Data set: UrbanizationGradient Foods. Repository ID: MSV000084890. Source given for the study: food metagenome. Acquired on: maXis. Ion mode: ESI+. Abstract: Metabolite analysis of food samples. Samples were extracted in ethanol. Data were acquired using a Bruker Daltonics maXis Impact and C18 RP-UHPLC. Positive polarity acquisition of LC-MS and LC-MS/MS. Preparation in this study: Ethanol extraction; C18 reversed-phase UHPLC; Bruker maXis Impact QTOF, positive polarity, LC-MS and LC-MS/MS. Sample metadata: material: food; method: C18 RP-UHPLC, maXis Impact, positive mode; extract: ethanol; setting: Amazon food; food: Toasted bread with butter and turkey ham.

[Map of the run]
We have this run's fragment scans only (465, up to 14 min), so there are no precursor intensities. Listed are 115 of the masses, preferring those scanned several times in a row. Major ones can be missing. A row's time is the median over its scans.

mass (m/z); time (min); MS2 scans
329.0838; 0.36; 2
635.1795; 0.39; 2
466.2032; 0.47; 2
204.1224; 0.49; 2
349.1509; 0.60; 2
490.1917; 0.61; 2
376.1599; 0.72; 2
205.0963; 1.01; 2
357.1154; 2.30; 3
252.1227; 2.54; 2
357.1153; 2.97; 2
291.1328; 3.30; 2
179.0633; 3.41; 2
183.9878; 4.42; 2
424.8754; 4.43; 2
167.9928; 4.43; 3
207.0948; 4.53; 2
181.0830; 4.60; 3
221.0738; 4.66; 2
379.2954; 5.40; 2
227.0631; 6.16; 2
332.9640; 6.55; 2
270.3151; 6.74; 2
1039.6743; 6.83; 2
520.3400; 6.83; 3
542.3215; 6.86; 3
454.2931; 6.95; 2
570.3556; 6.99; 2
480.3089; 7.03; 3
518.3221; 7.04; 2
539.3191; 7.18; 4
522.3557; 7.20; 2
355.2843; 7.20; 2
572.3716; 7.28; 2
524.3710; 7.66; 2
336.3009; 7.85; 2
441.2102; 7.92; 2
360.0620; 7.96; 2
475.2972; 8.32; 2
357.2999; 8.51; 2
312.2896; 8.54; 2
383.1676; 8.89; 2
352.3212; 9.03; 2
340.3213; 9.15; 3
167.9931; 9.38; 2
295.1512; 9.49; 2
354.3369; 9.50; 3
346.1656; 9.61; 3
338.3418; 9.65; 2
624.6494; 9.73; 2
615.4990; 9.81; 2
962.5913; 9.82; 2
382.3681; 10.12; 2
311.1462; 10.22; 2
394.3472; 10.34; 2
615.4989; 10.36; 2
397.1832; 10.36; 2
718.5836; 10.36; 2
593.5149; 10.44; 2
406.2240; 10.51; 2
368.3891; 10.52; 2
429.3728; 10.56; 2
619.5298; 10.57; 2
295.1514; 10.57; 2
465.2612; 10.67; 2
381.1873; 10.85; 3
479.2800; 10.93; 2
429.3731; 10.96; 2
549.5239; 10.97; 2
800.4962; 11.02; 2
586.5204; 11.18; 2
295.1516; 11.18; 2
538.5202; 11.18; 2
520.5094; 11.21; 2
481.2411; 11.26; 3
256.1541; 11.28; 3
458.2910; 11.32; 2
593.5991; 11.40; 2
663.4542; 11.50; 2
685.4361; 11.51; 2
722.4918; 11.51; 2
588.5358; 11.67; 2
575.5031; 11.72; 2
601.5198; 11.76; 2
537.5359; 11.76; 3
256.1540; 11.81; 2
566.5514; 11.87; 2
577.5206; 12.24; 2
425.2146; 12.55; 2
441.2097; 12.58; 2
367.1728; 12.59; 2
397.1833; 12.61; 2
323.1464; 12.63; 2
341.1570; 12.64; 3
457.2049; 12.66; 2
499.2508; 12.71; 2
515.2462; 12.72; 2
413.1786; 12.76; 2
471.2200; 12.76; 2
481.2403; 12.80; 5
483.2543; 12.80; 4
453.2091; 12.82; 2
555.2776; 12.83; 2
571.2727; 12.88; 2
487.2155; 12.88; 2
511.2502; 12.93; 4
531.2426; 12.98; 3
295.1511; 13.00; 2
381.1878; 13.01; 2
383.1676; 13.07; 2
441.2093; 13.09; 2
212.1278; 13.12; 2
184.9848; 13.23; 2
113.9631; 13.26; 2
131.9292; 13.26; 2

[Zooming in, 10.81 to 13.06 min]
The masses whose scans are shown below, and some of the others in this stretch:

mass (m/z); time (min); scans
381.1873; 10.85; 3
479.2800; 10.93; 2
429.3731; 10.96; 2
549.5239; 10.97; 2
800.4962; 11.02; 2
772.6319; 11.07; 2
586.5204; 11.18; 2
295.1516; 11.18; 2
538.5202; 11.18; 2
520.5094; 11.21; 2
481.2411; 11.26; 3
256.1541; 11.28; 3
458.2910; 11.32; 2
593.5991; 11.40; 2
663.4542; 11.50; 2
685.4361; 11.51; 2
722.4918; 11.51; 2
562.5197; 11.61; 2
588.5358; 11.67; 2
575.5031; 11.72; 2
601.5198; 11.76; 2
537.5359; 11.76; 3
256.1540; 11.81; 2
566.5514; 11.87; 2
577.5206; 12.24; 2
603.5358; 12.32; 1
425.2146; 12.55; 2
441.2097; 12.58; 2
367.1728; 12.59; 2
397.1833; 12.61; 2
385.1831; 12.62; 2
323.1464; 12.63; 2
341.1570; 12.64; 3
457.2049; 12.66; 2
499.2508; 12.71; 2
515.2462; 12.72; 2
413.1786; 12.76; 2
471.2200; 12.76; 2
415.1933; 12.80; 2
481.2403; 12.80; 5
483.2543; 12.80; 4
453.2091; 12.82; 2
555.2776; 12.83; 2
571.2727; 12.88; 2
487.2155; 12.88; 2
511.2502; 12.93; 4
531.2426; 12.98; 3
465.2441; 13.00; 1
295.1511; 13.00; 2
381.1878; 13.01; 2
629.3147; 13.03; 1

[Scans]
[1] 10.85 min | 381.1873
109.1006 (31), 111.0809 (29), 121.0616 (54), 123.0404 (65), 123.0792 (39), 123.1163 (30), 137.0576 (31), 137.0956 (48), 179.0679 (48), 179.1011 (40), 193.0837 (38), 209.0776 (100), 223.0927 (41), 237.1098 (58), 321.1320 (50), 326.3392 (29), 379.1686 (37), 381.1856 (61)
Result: Ion formula probably C18H30NaO7+. This spectrum alone may not be enough to confirm it. (p = 0.51)

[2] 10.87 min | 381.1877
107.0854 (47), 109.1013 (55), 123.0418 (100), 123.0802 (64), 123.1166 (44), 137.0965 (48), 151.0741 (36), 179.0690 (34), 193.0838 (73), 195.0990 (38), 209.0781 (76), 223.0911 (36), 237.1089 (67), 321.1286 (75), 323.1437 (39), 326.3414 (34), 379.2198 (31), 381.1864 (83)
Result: Ion formula probably C18H30NaO7+. This spectrum alone may not be enough to confirm it. (p = 0.63)

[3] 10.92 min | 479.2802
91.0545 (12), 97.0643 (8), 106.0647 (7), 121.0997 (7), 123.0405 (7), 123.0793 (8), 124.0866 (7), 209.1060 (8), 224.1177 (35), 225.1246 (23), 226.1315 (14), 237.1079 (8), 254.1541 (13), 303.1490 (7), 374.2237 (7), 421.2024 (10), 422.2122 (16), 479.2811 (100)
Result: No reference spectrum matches. No confident formula. Small ions: 106.0647 C7H8N+, 91.0545 C7H7+. Possible markers: 91.0545 (benzyl or tropylium).

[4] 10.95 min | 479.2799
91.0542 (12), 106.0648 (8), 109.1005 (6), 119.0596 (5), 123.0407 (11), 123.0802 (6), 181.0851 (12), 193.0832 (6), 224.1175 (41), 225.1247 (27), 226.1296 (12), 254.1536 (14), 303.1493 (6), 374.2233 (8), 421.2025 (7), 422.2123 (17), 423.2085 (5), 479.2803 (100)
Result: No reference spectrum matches. No confident formula. Small ions: 119.0596 C7H7N2+, 109.1005 C8H13+, 106.0648 C7H8N+, 91.0542 C7H7+. Possible markers: 91.0542 (benzyl or tropylium).

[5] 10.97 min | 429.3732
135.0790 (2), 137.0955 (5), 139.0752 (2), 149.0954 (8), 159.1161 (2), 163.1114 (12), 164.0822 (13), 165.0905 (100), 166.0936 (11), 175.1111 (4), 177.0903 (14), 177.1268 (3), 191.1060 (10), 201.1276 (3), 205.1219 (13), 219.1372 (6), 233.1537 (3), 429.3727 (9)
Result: Assigned ions: 205.1219 C13H17O2+, 191.1060 C12H15O2+, 177.0903 C11H13O2+, 165.0905 C10H13O2+, 163.1114 C11H15O+, 149.0954 C10H13O+. C29H49O2+; most likely C29H48O2 as [M+H]+. No structure assigned. (p = 0.74) Likely class: Prenol lipids.

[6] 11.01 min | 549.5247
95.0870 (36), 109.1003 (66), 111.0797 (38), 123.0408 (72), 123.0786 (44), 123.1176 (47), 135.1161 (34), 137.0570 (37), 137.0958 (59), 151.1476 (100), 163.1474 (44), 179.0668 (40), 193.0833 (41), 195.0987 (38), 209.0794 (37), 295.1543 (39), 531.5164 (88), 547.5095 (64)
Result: Ion formula probably C36H69O3+. This scan alone may not settle the call. Some main peaks are unassigned, so the spectrum may be mixed.

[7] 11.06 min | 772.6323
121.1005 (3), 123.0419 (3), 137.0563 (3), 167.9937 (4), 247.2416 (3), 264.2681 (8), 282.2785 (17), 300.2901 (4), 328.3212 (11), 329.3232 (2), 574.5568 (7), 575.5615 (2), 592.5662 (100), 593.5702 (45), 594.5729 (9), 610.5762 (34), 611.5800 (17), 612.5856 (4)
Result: C44H86NO9+; most likely C44H85NO9 as [M+H]+. No structure assigned. (p = 0.98)

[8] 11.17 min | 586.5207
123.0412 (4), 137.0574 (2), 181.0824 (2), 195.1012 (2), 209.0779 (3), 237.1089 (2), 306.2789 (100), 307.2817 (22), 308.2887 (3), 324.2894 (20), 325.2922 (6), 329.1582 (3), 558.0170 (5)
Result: C38H68NO3+; most likely C38H67NO3 as [M+H]+. No structure assigned. (p = 0.70).
Possible structures for C38H67NO3 [M+H]+ (probability): CCCCCC=CCC=CCCCCCCCC(=O)NCCOC(=O)CCCCCCCC=CCC=CCCCCC (in silico), p=14%; CCCCCC=CCC=CCCCCCCCC(=O)N(CCO)C(=O)CCCCCCCC=CCC=CCCCCC, p=11%; none of these, p=75%

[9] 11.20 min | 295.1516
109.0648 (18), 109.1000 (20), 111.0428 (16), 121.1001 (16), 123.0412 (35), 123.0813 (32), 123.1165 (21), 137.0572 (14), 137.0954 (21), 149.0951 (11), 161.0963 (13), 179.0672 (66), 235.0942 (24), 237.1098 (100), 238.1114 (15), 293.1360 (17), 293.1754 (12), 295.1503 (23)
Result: Ion formula probably C11H23N2O7+. This spectrum alone may not be enough to confirm it.

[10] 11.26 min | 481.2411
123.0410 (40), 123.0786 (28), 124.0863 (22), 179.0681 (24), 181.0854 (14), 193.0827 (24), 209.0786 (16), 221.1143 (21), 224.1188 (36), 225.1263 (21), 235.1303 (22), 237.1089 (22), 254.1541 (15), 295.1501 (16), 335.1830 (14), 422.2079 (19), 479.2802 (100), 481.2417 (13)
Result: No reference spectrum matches. No confident formula. Mass differences fit C6H10O4 to 335.1830. Small ions: 124.0863 C6H10N3+.

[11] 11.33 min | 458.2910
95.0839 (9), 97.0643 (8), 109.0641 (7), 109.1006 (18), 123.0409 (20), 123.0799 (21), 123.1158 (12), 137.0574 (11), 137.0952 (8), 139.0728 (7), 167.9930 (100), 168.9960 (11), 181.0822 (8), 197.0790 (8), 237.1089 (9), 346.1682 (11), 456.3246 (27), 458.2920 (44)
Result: Ion formula probably C27H40NO5+. This spectrum alone may not be enough to confirm it. (p = 0.57)

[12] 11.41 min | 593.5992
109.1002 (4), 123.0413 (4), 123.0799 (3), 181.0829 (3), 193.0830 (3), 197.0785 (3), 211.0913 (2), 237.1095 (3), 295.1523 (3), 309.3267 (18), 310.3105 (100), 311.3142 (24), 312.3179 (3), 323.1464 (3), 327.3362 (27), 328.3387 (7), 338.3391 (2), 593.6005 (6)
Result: [M+H]+ of C38H76N2O2; a weak lead is CCCCCCCCCCCCCCCCCC(=O)NCCNC(=O)CCCCCCCCCCCCCCCCC or something close to it. This scan alone may not settle the call. (p = 0.63)

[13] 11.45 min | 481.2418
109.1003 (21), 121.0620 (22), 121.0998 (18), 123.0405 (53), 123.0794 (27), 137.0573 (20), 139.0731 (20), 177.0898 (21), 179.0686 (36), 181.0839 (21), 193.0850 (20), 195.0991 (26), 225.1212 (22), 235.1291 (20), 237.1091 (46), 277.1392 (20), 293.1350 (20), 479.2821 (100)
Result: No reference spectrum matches. No confident formula. Small ions: 121.0998 C9H13+, 109.1003 C8H13+.

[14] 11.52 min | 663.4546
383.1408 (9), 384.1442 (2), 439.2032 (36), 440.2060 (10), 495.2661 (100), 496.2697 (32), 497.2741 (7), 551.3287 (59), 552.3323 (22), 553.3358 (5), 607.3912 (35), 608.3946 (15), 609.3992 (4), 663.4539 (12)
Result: Level 2: Tris(2,4-di-tert-butylphenyl)phosphate | C42H63O4P | [M+H]+ | CC(C)(C)c1ccc(OP(=O)(Oc2ccc(C(C)(C)C)cc2C(C)(C)C)Oc2ccc(C(C)(C)C)cc2C(C)(C)C)c(C(C)(C)C)c1

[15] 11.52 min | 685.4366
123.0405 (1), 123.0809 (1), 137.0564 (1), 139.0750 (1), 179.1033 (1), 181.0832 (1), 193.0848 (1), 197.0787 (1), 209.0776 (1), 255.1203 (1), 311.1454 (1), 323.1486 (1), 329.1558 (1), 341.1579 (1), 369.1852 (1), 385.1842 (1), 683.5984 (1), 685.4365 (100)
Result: Elutes with scan 14, and together they fit one molecule, C42H63O4P, as [M+H]+ there and [M+Na]+ here. So this ion is probably C42H63NaO4P+.

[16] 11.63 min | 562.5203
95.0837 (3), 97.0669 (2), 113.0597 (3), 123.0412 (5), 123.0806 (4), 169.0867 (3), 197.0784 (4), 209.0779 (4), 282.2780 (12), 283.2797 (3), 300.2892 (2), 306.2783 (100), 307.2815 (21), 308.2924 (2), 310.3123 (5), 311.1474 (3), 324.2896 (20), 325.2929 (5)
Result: Ion formula probably C36H68NO3+. (p = 0.73).
Possible structures for C36H67NO3 [M+H]+ (probability): CCCCCC=CCC=CCCCCCCCC(=O)NCCOC(=O)CCCCCCCCCCCCCCC (in silico), p=15%; 2-(hexadecanoylamino)ethyl (9Z,12Z)-octadeca-9,12-dienoate, CCCCCC=CCC=CCCCCCCCC(=O)OCCNC(=O)CCCCCCCCCCCCCCC, p=3%; none of these, p=82%

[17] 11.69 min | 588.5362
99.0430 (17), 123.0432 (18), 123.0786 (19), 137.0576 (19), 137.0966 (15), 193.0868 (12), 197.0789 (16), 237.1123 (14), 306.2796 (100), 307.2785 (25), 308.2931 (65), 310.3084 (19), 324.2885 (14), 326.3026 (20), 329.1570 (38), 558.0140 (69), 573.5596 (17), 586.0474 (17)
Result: Fragments: 326.3026 C20H40NO2+, 324.2885 C20H38NO2+, 310.3084 C20H40NO+, 308.2931 C20H38NO+, 306.2796 C20H36NO+, 99.0430 C5H7O2+. Ion formula probably C38H70NO3+.

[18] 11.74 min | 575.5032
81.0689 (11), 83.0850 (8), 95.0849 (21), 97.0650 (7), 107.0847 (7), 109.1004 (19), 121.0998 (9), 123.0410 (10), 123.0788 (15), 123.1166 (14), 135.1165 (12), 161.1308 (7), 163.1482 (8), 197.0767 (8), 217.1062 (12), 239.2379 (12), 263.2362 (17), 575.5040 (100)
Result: Peaks explained: 263.2362 C18H31O+, 109.1004 C8H13+, 95.0849 C7H11+. Ion formula probably C37H67O4+. (p = 0.62)

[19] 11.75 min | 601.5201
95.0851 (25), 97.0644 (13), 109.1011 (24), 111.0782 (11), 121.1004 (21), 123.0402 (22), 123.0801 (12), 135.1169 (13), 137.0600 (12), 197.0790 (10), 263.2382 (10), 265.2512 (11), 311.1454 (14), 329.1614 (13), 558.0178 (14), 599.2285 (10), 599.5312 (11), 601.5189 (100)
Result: Ion formula probably C39H69O4+.

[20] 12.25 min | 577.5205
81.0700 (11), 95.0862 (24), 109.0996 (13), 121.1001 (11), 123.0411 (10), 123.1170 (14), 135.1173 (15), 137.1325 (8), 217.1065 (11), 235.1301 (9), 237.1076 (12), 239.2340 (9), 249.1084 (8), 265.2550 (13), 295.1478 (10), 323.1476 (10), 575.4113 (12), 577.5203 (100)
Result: Fragments: 137.1325 C10H17+, 123.1170 C9H15+, 121.1001 C9H13+, 81.0700 C6H9+. Ion formula probably C37H69O4+.

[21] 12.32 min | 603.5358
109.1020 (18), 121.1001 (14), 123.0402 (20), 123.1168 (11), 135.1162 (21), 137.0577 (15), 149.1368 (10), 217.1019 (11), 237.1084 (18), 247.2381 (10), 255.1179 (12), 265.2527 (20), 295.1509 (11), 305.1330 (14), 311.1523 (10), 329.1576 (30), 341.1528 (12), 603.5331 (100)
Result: Assigned ions: 265.2527 C18H33O+, 135.1162 C10H15+, 123.1168 C9H15+, 121.1001 C9H13+. Ion formula probably C39H71O4+.

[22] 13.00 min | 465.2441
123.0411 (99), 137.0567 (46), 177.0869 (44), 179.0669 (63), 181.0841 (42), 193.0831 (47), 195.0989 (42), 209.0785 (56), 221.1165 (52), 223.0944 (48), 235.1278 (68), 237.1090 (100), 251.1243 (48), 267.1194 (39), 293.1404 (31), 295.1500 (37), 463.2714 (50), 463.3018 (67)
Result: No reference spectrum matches. No confident formula.

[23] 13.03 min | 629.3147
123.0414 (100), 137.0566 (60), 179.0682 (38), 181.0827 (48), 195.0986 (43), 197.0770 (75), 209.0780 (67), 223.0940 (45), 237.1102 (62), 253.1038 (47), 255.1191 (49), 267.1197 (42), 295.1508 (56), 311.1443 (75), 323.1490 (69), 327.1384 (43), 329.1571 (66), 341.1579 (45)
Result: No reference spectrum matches. Candidate ion formulas, none certain: C29H50NaO13+ 0.10.

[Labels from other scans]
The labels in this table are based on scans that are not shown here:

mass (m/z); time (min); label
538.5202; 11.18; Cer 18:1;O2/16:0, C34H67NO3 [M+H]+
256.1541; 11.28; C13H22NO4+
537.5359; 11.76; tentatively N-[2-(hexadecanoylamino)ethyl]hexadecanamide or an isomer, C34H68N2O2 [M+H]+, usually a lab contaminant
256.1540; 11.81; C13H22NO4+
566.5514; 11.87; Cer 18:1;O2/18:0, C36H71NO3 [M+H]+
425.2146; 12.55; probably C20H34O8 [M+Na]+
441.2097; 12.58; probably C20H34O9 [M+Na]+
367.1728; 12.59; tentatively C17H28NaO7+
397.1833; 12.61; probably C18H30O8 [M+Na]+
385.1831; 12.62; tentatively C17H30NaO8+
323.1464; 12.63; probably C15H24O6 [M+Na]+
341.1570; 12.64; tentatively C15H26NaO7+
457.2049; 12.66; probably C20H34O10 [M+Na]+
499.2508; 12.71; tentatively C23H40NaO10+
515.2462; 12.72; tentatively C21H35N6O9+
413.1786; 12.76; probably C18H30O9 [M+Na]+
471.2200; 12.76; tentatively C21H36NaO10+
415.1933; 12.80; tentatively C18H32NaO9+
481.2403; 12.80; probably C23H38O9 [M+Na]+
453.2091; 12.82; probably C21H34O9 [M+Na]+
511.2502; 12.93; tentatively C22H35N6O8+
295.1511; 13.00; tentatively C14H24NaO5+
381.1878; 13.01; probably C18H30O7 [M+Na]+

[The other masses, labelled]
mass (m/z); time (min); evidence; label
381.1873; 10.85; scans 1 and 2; tentatively C18H30NaO7+
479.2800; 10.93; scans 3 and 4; unassigned
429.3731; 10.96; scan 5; probably C29H48O2 [M+H]+
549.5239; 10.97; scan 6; tentatively C36H69O3+ (the spectrum may be mixed)
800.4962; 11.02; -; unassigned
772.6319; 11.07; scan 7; probably C44H85NO9 [M+H]+
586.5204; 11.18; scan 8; probably C38H67NO3 [M+H]+
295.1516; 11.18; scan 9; tentatively C11H23N2O7+
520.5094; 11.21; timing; probably [M+H-H2O]+ of the molecule that gives 538.5202 (Cer 18:1;O2/16:0)
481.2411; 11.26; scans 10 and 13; unassigned
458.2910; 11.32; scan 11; tentatively C27H40NO5+
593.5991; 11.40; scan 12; tentatively CCCCCCCCCCCCCCCCCC(=O)NCCNC(=O)CCCCCCCCCCCCCCCCC or an isomer, C38H76N2O2 [M+H]+, usually a lab contaminant
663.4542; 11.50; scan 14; putatively Tris(2,4-di-tert-butylphenyl)phosphate, C42H63O4P [M+H]+, usually a lab contaminant
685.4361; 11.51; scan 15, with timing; probably [M+Na]+ of the molecule that gives 663.4542 (putatively Tris(2,4-di-tert-butylphenyl)phosphate), usually a lab contaminant
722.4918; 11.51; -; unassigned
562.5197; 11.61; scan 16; tentatively C36H68NO3+
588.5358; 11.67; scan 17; tentatively C38H70NO3+
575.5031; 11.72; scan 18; tentatively C37H67O4+
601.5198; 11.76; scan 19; tentatively C39H69O4+
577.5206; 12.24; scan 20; tentatively C37H69O4+
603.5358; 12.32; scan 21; tentatively C39H71O4+
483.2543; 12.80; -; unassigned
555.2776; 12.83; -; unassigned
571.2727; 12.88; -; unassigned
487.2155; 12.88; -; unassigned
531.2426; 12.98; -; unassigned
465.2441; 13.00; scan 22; unassigned
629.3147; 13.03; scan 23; unassigned

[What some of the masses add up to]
- At 11.18 min, 2 masses probably come from one molecule, Cer 18:1;O2/16:0 (C34H67NO3): 538.5202 [M+H]+ and 520.5094 [M+H-H2O]+.
- At 11.50 min, 2 masses probably come from one molecule, putatively Tris(2,4-di-tert-butylphenyl)phosphate (C42H63O4P), usually a lab contaminant: 663.4542 [M+H]+ and 685.4361 [M+Na]+.